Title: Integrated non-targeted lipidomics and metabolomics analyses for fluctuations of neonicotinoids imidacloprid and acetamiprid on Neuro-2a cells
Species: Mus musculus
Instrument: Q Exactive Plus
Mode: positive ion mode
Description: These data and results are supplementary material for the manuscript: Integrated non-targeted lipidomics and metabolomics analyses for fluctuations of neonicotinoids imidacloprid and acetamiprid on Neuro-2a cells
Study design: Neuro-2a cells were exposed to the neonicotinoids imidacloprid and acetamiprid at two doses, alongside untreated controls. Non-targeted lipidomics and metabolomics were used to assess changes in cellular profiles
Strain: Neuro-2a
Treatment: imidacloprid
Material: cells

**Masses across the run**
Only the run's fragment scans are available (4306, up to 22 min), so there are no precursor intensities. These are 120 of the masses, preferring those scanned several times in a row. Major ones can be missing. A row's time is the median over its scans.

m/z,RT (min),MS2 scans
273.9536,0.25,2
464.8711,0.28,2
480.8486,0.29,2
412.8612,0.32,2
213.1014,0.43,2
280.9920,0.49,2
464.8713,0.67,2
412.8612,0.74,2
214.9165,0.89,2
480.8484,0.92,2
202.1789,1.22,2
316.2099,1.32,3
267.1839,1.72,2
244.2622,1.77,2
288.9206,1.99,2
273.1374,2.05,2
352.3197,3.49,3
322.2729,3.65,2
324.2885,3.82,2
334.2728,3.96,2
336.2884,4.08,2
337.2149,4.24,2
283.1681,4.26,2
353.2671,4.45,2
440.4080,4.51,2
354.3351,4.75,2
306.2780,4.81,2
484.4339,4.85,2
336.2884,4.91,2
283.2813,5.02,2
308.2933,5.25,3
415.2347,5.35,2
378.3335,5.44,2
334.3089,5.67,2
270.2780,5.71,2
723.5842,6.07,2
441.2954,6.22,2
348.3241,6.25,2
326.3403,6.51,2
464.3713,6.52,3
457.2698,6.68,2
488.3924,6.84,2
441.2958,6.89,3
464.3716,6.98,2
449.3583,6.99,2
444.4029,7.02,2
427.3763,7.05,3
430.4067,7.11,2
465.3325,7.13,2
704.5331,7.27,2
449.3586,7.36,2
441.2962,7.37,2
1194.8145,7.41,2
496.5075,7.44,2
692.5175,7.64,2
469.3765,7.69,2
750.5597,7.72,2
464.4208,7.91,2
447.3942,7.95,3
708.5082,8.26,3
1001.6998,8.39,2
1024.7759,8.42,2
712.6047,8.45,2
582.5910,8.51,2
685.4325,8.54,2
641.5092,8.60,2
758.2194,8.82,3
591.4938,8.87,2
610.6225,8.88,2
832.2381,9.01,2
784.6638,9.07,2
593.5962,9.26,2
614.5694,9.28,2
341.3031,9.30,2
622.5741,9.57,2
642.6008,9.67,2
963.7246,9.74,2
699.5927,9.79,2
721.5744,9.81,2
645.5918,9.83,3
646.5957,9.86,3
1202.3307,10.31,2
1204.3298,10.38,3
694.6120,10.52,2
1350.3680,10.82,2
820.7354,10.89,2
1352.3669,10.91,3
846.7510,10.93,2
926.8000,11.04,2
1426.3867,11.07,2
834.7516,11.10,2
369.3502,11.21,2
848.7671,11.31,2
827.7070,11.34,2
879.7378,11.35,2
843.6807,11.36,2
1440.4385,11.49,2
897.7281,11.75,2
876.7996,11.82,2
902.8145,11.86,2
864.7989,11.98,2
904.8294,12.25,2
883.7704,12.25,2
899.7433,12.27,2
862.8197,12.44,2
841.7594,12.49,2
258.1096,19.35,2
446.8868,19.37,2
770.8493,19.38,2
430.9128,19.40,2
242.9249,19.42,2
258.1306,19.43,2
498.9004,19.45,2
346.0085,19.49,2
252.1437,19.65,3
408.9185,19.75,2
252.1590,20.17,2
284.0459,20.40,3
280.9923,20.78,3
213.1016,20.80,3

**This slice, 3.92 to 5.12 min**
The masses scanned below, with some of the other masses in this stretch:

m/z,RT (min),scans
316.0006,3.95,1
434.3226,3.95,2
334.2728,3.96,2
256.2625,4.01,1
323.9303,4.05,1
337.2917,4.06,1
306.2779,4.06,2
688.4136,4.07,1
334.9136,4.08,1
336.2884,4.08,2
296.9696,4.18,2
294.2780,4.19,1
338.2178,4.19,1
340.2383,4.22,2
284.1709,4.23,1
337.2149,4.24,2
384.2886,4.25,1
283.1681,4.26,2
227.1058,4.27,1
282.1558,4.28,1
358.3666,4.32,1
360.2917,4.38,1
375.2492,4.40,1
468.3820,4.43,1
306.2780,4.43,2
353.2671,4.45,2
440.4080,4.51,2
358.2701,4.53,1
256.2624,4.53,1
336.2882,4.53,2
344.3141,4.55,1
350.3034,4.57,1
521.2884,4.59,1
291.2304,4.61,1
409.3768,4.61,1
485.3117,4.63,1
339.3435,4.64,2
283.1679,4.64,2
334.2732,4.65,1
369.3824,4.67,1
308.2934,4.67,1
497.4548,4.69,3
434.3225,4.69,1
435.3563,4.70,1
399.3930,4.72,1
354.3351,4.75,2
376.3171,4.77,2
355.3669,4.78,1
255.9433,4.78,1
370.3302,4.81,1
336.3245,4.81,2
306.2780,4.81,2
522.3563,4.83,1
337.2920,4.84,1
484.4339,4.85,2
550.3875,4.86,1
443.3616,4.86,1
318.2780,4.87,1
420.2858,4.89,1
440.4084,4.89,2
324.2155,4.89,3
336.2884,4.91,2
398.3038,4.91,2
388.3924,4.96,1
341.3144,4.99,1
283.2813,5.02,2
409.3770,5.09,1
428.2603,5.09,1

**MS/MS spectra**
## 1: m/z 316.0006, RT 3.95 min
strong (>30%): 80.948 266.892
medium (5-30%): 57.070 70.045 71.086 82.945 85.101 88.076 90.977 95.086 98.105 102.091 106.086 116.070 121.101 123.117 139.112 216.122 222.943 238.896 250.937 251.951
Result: By mass alone: 106.086 C4H12NO2+, 95.086 C7H11+, 88.076 C4H10NO+, 85.101 C6H13+, 71.086 C5H11+, 57.070 C4H9+.

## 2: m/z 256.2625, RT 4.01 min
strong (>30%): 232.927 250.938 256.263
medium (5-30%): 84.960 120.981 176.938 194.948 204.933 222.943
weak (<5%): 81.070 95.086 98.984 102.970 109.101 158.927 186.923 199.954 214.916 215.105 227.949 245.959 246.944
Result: Unassigned.

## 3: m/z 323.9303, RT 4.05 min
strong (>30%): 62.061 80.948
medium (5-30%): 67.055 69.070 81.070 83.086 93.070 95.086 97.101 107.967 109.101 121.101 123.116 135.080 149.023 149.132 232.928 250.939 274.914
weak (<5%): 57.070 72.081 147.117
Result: By mass alone: 109.101 C8H13+, 97.101 C7H13+, 95.086 C7H11+, 93.070 C7H9+, 83.086 C6H11+, 81.070 C6H9+, 69.070 C5H9+, 67.055 C5H7+, 62.061 C2H8NO+.

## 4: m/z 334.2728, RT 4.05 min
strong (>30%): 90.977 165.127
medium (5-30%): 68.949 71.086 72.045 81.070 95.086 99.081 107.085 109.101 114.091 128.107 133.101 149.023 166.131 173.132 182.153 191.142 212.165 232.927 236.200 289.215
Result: By mass alone: 173.132 C13H17+, 133.101 C10H13+, 109.101 C8H13+, 107.085 C8H11+, 99.081 C6H11O+, 95.086 C7H11+, 81.070 C6H9+, 72.045 C3H6NO+, 71.086 C5H11+.

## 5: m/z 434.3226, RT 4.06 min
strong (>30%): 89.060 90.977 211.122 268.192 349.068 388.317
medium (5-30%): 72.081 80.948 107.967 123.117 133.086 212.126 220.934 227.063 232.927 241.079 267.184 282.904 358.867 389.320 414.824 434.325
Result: By mass alone: 89.060 C4H9O2+, 72.081 C4H10N+. Possible markers: 89.060 (polyethylene glycol unit).

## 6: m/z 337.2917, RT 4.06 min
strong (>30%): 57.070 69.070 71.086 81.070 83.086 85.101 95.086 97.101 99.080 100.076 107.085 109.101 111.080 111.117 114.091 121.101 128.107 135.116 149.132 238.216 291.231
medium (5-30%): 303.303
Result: By mass alone: 149.132 C11H17+, 135.116 C10H15+, 111.117 C8H15+, 109.101 C8H13+, 107.085 C8H11+, 100.076 C5H10NO+, 99.080 C6H11O+, 97.101 C7H13+, 95.086 C7H11+, 85.101 C6H13+, 83.086 C6H11+, 81.070 C6H9+, 71.086 C5H11+, 69.070 C5H9+, 57.070 C4H9+.

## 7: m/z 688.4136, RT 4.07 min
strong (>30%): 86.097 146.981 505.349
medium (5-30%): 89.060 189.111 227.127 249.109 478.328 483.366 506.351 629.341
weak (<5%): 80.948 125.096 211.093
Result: Probably PC 25:1;O2, C33H64NO10P, as [M+Na]+. Estimated probability 0.84.
Peak assignments:
629.341 = C30H55NaO10P+ (loss of C3H9N)
505.349 = C28H50NaO6+
249.109 = C12H18NaO4+
227.127 = C12H19O4+
211.093 = C9H16NaO4+
189.111 = C9H17O4+
146.981 = C2H5NaO4P+
125.096 = C8H13O+
89.060 = C4H9O2+
86.097 = C5H12N+

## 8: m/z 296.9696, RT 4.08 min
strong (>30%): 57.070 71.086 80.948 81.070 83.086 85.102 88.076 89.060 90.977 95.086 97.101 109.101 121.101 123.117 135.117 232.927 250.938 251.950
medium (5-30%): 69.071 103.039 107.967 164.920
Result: Neutral losses: CH3NO to 251.950. By mass alone: 95.086 C7H11+, 89.060 C4H9O2+, 88.076 C4H10NO+, 85.102 C6H13+, 83.086 C6H11+, 81.070 C6H9+, 71.086 C5H11+, 69.071 C5H9+, 57.070 C4H9+. Possible markers: 89.060 (polyethylene glycol unit).

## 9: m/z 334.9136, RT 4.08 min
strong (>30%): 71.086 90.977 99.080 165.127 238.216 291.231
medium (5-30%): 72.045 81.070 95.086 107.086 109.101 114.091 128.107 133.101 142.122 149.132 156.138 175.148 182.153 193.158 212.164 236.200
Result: By mass alone: 133.101 C10H13+, 109.101 C8H13+, 107.086 C8H11+, 99.080 C6H11O+, 95.086 C7H11+, 81.070 C6H9+, 72.045 C3H6NO+, 71.086 C5H11+.

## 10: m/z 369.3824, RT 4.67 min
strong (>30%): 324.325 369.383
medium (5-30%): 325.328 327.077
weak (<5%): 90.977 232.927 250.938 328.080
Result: C23H49N2O+; most likely C23H48N2O as [M+H]+. No structure assigned. This scan alone may not settle the call. Estimated probability 0.78.
Ranked candidates for C23H48N2O [M+H]+:
Stearamidopropyl dimethylamine, CCCCCCCCCCCCCCCCCC(=O)NCCCN(C)C, p=34%
N-[3-(dimethylamino)propyl]-16-methylheptadecanamide, CC(C)CCCCCCCCCCCCCCC(=O)NCCCN(C)C, p=11%
not listed, p=55%
Peak assignments:
369.383 = C23H49N2O+ (precursor)
324.325 = C21H42NO+ (loss of C2H7N)

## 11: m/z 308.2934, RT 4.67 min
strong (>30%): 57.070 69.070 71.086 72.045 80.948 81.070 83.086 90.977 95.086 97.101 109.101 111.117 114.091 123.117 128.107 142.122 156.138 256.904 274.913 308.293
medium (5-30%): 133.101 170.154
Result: A weak lead: FA 18:2 amide of dimethylamine, C20H37NO, [M+H]+. Estimated probability 0.58.
Peak assignments:
308.293 = C20H38NO+ (precursor)
170.154 = C10H20NO+
156.138 = C9H18NO+
142.122 = C8H16NO+
133.101 = C10H13+
128.107 = C7H14NO+
114.091 = C6H12NO+
111.117 = C8H15+
109.101 = C8H13+
97.101 = C7H13+
95.086 = C7H11+
83.086 = C6H11+
81.070 = C6H9+
72.045 = C3H6NO+
71.086 = C5H11+
69.070 = C5H9+
57.070 = C4H9+

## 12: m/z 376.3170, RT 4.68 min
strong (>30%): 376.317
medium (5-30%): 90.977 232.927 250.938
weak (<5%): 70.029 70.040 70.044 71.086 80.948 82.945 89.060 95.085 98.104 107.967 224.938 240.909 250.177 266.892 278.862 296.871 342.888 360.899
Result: Best ion formula, uncertain: C22H43NNaO2+. Another ion of the same compound would help confirm this.

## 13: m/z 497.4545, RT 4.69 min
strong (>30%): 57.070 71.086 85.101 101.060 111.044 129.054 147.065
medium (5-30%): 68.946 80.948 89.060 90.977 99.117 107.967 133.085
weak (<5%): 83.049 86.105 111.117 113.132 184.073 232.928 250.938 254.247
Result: Ranked ion formulas (unconfirmed): C31H61O4+, score 0.87. The first would be C31H60O4 as [M+H]+. Under C31H61O4+: fragment formulas: 147.065 C6H11O4+, 129.054 C6H9O3+, 113.132 C8H17+, 111.117 C8H15+, 111.044 C6H7O2+, 101.060 C5H9O2+, 99.117 C7H15+, 85.101 C6H13+, 71.086 C5H11+, 57.070 C4H9+.

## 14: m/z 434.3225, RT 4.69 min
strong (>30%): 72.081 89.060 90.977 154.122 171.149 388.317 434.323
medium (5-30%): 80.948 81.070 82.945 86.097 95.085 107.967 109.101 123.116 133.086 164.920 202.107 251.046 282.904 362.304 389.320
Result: Neutral losses: CH2O2 to 388.317. By mass alone: 109.101 C8H13+, 95.085 C7H11+, 89.060 C4H9O2+, 86.097 C5H12N+, 81.070 C6H9+, 72.081 C4H10N+. Possible markers: 89.060 (polyethylene glycol unit), 86.097 (leucine or isoleucine immonium).

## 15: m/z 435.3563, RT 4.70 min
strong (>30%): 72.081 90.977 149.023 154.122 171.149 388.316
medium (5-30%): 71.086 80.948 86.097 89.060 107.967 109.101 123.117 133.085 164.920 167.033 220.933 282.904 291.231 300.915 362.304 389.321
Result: By mass alone: 109.101 C8H13+, 89.060 C4H9O2+, 86.097 C5H12N+, 72.081 C4H10N+, 71.086 C5H11+. Possible markers: 89.060 (polyethylene glycol unit), 86.097 (leucine or isoleucine immonium).

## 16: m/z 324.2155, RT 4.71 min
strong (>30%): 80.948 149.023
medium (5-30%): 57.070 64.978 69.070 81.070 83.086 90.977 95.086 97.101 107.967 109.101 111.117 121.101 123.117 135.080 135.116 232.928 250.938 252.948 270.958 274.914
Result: Best ion formula, uncertain: C18H30NO4+.

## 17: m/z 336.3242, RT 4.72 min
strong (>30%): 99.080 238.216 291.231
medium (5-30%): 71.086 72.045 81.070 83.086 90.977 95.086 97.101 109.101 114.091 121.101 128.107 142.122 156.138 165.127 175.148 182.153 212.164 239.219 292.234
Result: C22H42NO+; most likely C22H41NO as [M+H]+. No structure assigned. Estimated probability 0.72.
Peak assignments:
238.216 = C15H28NO+ (loss of C7H14)
182.153 = C11H20NO+
175.148 = C13H19+
165.127 = C11H17O+
156.138 = C9H18NO+
142.122 = C8H16NO+
128.107 = C7H14NO+
114.091 = C6H12NO+
109.101 = C8H13+
99.080 = C6H11O+
97.101 = C7H13+
95.086 = C7H11+
83.086 = C6H11+
81.070 = C6H9+
72.045 = C3H6NO+
71.086 = C5H11+

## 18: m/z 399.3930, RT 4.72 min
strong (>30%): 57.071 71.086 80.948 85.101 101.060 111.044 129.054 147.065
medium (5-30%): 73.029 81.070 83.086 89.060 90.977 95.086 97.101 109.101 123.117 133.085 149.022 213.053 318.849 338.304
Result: By mass alone: 109.101 C8H13+, 101.060 C5H9O2+, 97.101 C7H13+, 95.086 C7H11+, 89.060 C4H9O2+, 85.101 C6H13+, 83.086 C6H11+, 81.070 C6H9+, 73.029 C3H5O2+, 71.086 C5H11+, 57.071 C4H9+. Possible markers: 89.060 (polyethylene glycol unit).

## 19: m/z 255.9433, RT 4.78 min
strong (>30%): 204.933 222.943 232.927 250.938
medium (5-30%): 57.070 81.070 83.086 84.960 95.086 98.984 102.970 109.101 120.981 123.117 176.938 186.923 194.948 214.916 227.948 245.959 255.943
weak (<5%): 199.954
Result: Likely inorganic or metal-containing ion. Estimated probability 0.80.

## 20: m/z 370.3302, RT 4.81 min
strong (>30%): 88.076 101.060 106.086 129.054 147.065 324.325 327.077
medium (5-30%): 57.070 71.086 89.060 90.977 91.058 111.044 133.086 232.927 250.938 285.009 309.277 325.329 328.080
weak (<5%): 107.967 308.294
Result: The ion is C22H44NO3+. Estimated probability 1.00.
Peak assignments:
324.325 = C21H42NO+ (loss of CH2O2)
309.277 = C20H37O2+ (loss of C2H7NO)
308.294 = C20H38NO+ (loss of C2H6O2)
129.054 = C6H9O3+
111.044 = C6H7O2+
106.086 = C4H12NO2+
101.060 = C5H9O2+
88.076 = C4H10NO+
71.086 = C5H11+
57.070 = C4H9+

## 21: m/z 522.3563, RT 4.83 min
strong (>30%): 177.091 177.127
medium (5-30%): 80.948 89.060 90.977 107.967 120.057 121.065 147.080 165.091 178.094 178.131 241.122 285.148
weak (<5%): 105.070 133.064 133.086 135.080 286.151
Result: C33H48NO4+; most likely C33H44O4 as [M+NH4]+. No structure assigned. This scan alone may not settle the call. Estimated probability 0.89.
Ranked candidates for C33H44O4 [M+NH4]+:
Cc1cc(Cc2cc(C)cc(C(C)(C)C)c2O)c(OCCO)c(Cc2cc(C)cc(C(C)(C)C)c2O)c1 (in silico), p=15%
not listed, p=85%
Peak assignments:
285.148 = C18H21O3+
241.122 = C16H17O2+
177.127 = C12H17O+
177.091 = C11H13O2+
165.091 = C10H13O2+
147.080 = C10H11O+
133.064 = C9H9O+
121.065 = C8H9O+
105.070 = C8H9+

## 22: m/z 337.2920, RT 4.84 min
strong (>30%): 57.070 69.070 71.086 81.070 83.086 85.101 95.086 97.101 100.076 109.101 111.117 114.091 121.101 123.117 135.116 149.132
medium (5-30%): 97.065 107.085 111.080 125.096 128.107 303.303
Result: Best ion formula, uncertain: C21H38NO2+. What was isolated is the M+1 isotope of that ion. Estimated probability 0.53.

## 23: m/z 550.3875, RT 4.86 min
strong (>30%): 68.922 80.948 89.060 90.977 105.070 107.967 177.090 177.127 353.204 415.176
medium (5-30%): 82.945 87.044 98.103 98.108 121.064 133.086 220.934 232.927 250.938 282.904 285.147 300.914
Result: By mass alone: 105.070 C8H9+, 89.060 C4H9O2+, 87.044 C4H7O2+. Possible markers: 89.060 (polyethylene glycol unit).

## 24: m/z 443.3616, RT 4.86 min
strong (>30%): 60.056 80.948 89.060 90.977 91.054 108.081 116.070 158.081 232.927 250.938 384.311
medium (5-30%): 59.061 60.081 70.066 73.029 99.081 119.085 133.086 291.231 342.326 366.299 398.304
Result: Neutral losses: C2H7N to 398.304. By mass alone: 119.085 C9H11+, 116.070 C5H10NO2+, 108.081 C7H10N+, 99.081 C6H11O+, 91.054 C7H7+, 89.060 C4H9O2+, 73.029 C3H5O2+, 70.066 C4H8N+, 60.081 C3H10N+, 59.061 C2H7N2+. Possible markers: 91.054 (benzyl or tropylium), 89.060 (polyethylene glycol unit), 70.066 (proline immonium).

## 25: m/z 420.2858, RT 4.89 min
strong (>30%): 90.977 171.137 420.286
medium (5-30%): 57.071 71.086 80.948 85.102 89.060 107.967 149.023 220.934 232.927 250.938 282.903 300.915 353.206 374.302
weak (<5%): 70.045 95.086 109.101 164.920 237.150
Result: The ion is C26H39NNaO2+. Another ion of the same compound would help confirm this.

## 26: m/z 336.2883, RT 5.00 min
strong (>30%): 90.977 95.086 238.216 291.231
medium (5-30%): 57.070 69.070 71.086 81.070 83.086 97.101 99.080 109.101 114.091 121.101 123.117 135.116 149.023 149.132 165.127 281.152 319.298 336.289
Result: Best ion formula, uncertain: C21H38NO2+. This scan alone may not settle the call. Estimated probability 0.89.
Peak assignments:
336.289 = C21H38NO2+ (precursor)
291.231 = C19H31O2+ (loss of C2H7N)
238.216 = C15H28NO+ (loss of C6H10O)
165.127 = C11H17O+
149.132 = C11H17+
135.116 = C10H15+
114.091 = C6H12NO+
109.101 = C8H13+
99.080 = C6H11O+
97.101 = C7H13+
95.086 = C7H11+
83.086 = C6H11+
81.070 = C6H9+
71.086 = C5H11+
69.070 = C5H9+
57.070 = C4H9+

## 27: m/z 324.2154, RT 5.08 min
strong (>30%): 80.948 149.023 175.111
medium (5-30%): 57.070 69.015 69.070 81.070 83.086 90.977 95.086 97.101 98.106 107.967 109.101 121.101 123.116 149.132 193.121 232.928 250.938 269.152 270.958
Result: C18H30NO4+; most likely C18H26O4 as [M+NH4]+. No structure assigned. Estimated probability 0.85.
Peak assignments:
175.111 = C12H15O+
149.132 = C11H17+
149.023 = C8H5O3+
109.101 = C8H13+
97.101 = C7H13+
95.086 = C7H11+
83.086 = C6H11+
81.070 = C6H9+
69.070 = C5H9+
57.070 = C4H9+

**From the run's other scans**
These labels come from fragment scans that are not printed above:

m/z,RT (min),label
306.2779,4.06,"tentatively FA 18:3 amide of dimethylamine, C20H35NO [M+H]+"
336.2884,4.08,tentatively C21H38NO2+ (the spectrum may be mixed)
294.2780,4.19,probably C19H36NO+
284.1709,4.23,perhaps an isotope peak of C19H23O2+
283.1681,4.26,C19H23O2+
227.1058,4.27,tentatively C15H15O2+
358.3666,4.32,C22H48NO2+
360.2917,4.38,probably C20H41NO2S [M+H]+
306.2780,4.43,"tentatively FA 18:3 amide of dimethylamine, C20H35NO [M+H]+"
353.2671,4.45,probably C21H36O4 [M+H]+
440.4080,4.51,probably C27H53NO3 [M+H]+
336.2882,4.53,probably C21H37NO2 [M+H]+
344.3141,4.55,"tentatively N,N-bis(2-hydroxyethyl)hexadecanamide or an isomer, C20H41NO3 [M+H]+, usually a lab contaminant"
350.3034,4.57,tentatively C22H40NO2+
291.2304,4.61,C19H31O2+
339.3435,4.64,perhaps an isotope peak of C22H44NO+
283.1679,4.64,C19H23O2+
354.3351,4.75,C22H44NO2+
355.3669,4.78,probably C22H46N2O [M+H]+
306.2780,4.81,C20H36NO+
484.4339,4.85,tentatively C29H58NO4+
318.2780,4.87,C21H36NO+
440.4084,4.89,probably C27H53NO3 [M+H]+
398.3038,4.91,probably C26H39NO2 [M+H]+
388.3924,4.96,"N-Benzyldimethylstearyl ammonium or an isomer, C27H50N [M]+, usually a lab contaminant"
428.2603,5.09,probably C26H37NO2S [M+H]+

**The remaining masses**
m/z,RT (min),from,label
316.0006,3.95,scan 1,unknown
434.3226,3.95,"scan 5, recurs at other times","unknown (perhaps background, or a peak's tail)"
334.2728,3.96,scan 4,unknown
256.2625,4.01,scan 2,unknown
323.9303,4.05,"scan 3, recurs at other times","unknown (perhaps background, or a peak's tail)"
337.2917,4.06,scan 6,unknown
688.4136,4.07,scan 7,"likely PC 25:1;O2, C33H64NO10P [M+Na]+"
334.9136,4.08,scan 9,unknown
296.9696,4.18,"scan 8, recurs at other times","unknown (perhaps background, or a peak's tail)"
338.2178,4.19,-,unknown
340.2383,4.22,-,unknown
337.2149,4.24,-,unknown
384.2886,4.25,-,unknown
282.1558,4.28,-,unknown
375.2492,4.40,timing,probably [M+Na]+ of the molecule that gives 353.2671 (C21H36O4)
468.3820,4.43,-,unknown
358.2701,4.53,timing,probably [M+Na]+ of the molecule that gives 336.2882 (C21H37NO2)
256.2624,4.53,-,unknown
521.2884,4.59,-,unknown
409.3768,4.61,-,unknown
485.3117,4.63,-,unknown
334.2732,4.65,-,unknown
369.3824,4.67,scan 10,probably C23H48N2O [M+H]+
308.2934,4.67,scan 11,"tentatively FA 18:2 amide of dimethylamine, C20H37NO [M+H]+"
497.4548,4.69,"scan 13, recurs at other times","unknown (perhaps background, or a peak's tail)"
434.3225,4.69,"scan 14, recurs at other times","unknown (perhaps background, or a peak's tail)"
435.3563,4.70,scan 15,unknown
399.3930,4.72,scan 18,unknown
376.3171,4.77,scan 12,tentatively C22H43NNaO2+
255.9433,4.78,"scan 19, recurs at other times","probably an inorganic or metal-containing ion (perhaps background, or a peak's tail)"
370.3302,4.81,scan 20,C22H44NO3+
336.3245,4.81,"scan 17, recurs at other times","probably C22H41NO [M+H]+ (perhaps background, or a peak's tail)"
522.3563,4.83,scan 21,probably C33H44O4 [M+NH4]+
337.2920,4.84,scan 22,perhaps an isotope peak of C21H38NO2+
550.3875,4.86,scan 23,unknown
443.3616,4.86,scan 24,unknown
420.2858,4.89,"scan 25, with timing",probably [M+Na]+ of the molecule that gives 398.3038 (C26H39NO2)
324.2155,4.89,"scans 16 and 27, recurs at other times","probably C18H26O4 [M+NH4]+ (perhaps background, or a peak's tail)"
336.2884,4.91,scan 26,tentatively C21H38NO2+
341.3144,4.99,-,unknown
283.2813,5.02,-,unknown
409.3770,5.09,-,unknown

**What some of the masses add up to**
- At 4.45 min, 2 masses probably come from one molecule, C21H36O4: 353.2671 [M+H]+ and 375.2492 [M+Na]+.
- At 4.53 min, 2 masses probably come from one molecule, C21H37NO2: 336.2882 [M+H]+ and 358.2701 [M+Na]+.
- At 4.91 min, 2 masses probably come from one molecule, C26H39NO2: 398.3038 [M+H]+ and 420.2858 [M+Na]+.